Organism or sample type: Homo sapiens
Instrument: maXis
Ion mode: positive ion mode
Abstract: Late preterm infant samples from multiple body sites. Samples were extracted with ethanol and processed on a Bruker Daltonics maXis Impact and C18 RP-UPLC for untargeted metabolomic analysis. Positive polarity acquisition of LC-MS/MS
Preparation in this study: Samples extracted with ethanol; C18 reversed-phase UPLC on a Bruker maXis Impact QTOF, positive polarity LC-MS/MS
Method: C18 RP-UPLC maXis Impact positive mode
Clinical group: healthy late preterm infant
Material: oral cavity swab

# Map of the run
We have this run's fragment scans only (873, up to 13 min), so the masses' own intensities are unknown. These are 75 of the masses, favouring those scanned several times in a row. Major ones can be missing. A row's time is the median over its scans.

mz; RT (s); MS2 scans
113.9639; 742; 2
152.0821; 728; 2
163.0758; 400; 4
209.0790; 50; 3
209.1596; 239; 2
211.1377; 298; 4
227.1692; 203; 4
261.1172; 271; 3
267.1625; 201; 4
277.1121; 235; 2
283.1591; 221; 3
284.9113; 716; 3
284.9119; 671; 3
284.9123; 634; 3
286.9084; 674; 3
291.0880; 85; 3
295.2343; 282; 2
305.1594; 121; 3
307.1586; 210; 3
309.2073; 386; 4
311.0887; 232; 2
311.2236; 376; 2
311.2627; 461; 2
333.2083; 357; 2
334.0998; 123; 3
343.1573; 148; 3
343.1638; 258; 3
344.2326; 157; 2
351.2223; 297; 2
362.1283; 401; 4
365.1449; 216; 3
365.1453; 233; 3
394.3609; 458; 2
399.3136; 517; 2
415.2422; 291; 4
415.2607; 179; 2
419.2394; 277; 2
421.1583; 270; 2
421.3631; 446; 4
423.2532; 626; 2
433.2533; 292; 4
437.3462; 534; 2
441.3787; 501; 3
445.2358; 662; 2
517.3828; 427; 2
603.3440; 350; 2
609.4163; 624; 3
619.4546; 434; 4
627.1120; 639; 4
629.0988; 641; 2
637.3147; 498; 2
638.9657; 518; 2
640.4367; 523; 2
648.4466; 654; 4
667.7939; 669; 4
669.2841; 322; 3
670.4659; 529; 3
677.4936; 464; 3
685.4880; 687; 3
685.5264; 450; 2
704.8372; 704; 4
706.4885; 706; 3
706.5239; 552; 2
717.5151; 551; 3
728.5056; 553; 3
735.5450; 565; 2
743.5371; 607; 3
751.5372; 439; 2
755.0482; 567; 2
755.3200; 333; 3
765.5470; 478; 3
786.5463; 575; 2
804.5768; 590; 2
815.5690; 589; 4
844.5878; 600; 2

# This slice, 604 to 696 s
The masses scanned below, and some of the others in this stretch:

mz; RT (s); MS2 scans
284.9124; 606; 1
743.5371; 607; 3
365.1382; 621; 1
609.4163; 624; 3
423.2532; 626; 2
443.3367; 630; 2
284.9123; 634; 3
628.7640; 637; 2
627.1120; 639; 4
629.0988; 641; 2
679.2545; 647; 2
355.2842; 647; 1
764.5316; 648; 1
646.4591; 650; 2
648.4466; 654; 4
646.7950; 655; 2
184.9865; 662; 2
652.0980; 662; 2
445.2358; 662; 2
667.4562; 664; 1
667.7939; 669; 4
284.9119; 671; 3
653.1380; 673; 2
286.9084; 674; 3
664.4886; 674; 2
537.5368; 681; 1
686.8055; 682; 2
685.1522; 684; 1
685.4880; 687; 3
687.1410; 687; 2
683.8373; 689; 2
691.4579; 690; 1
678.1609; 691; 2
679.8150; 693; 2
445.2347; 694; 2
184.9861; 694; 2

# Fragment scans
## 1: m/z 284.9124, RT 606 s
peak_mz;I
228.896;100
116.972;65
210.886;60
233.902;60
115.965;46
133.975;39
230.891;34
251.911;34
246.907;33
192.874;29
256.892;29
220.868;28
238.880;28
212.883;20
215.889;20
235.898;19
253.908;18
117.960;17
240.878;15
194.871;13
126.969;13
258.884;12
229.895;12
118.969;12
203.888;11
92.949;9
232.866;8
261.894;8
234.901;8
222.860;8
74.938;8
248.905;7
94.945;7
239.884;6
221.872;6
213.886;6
Likely inorganic or metal-containing ion. Estimated probability 0.80.

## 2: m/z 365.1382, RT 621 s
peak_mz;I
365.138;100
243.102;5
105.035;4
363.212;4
Ion formula probably C20H22NaO5+. A better scan would help confirm this. Estimated probability 0.86.
Peak formulas, by exact mass:
365.138 C20H22NaO5+ precursor
105.035 C7H5O+

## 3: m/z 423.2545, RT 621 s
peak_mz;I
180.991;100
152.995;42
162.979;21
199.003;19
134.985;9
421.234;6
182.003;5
Ion C20H40O7P+, likely [M+H]+ of C20H39O7P; structure open. A better scan would help confirm this. Estimated probability 0.84.
Possible structures for C20H39O7P [M+H]+ (probability):
0.30 dibutyl 2-dibutoxyphosphorylbutanedioate, CCCCOC(=O)CC(C(=O)OCCCC)P(=O)(OCCCC)OCCCC
0.11 (1,4-dioctoxy-1,4-dioxobutan-2-yl)phosphonic acid, CCCCCCCCOC(=O)CC(C(=O)OCCCCCCCC)P(=O)(O)O
0.59 not listed
Peak formulas, by exact mass:
180.991 C4H6O6P+
162.979 C4H4O5P+
152.995 C3H6O5P+
134.985 C3H4O4P+

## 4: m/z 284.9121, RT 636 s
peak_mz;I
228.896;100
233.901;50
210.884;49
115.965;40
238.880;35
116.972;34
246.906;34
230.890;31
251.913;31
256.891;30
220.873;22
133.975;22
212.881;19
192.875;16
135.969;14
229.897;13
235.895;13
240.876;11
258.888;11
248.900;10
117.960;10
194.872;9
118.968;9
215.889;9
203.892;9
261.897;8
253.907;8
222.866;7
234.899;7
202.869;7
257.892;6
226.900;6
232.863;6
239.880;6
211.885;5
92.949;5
Likely inorganic or metal-containing ion. Estimated probability 0.80.

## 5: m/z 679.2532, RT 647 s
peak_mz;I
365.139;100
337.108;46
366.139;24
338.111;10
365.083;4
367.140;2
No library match. Candidate ion formulas, none certain: C40H39O10+, score 0.14.

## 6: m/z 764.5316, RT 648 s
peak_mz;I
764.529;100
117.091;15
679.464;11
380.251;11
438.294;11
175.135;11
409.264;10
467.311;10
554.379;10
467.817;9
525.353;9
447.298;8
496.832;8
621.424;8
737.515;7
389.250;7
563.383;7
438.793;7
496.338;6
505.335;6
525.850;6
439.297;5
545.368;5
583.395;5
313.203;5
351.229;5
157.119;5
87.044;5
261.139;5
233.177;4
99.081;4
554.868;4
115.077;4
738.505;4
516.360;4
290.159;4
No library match. No confident formula. Losses from the precursor: HCN to 737.515. Fragments with one fitting formula: 87.044 C4H7O2+.

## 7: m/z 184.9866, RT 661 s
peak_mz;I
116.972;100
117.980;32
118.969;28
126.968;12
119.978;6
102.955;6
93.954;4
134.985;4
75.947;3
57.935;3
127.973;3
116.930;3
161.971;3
Likely inorganic or metal-containing ion. Estimated probability 0.80.

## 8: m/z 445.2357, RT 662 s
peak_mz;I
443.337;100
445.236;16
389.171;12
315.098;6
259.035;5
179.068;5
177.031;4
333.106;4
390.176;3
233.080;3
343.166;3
Ion formula probably C20H39NaO7P+. Much of the strong signal is not assigned to this ion.

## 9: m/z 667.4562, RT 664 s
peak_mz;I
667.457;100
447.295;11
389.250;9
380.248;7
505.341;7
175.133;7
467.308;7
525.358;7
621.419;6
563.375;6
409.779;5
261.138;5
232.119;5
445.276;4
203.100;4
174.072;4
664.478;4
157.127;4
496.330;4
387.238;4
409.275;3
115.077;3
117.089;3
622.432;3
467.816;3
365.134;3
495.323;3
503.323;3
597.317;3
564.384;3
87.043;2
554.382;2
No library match. No confident formula. Losses from the precursor: CH3NO to 622.432, C2H6O to 621.419. Fragments with one fitting formula: 87.043 C4H7O2+.

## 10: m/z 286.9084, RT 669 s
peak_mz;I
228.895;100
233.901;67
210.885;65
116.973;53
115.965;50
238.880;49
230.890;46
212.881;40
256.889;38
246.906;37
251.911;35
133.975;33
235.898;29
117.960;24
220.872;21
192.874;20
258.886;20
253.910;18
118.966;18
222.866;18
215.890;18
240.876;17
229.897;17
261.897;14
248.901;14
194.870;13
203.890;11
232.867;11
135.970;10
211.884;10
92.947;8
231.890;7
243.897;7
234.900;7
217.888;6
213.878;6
Likely inorganic or metal-containing ion. Estimated probability 0.80.

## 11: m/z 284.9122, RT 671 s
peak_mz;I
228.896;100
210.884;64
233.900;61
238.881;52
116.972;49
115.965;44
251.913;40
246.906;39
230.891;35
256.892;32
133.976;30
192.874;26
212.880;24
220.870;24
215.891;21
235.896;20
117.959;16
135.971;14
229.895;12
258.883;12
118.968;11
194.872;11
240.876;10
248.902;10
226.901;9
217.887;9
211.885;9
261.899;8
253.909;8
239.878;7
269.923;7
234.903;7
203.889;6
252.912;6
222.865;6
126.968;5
Likely inorganic or metal-containing ion. Estimated probability 0.80.

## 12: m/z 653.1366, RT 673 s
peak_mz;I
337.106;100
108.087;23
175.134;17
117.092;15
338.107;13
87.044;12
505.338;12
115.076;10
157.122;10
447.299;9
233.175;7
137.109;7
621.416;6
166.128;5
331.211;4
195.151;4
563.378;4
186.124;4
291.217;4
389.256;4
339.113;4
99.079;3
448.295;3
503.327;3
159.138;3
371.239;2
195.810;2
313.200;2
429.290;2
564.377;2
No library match. No confident formula. Fragments with one fitting formula: 137.109 C8H13N2+, 87.044 C4H7O2+.

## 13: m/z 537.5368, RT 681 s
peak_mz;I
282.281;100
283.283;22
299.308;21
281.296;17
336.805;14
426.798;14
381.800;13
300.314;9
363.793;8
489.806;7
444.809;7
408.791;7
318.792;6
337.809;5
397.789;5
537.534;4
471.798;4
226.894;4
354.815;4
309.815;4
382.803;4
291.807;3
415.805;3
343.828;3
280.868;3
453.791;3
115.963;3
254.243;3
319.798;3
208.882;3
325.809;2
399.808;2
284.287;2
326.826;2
[M+H]+ of C34H68N2O2; a weak lead is N-[2-(hexadecanoylamino)ethyl]hexadecanamide, CCCCCCCCCCCCCCCC(=O)NCCNC(=O)CCCCCCCCCCCCCCC or something close to it. Estimated probability 0.66. Likely class: Fatty Acyls.
Peak formulas, by exact mass:
537.534 C34H69N2O2+ precursor
299.308 C18H39N2O+
282.281 C18H36NO+
281.296 C18H37N2+

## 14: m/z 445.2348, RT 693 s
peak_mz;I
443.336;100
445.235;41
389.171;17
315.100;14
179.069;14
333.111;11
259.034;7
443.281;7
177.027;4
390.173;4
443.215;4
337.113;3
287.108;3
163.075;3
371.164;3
Ion formula probably C20H39NaO7P+.

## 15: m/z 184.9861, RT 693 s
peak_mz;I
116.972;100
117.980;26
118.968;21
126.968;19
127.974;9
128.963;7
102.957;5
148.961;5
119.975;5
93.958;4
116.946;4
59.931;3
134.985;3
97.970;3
Likely inorganic or metal-containing ion. Estimated probability 0.80.

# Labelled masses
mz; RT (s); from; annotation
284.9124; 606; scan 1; probably an inorganic or metal-containing ion
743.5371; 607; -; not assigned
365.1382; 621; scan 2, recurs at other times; tentatively C20H22NaO5+ (perhaps background, or a peak's tail)
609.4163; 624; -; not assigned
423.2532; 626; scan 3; probably C20H39O7P [M+H]+
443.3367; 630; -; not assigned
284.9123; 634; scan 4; probably an inorganic or metal-containing ion
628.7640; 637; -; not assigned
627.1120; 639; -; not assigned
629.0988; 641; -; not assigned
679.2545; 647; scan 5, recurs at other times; not assigned (perhaps background, or a peak's tail)
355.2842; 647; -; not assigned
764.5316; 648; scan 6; not assigned
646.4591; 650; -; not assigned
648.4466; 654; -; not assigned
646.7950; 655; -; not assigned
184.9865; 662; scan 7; probably an inorganic or metal-containing ion
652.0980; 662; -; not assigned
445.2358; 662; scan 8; tentatively C20H39NaO7P+ (the spectrum may be mixed)
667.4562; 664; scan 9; not assigned
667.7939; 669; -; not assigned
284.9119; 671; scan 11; probably an inorganic or metal-containing ion
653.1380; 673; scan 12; not assigned
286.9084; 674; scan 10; probably an inorganic or metal-containing ion
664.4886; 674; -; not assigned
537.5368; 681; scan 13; tentatively N-[2-(hexadecanoylamino)ethyl]hexadecanamide or an isomer, C34H68N2O2 [M+H]+, usually a lab contaminant
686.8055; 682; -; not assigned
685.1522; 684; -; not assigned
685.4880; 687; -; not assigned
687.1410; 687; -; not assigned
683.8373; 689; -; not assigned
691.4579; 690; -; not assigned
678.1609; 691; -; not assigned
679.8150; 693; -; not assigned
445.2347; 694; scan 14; tentatively C20H39NaO7P+
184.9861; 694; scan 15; probably an inorganic or metal-containing ion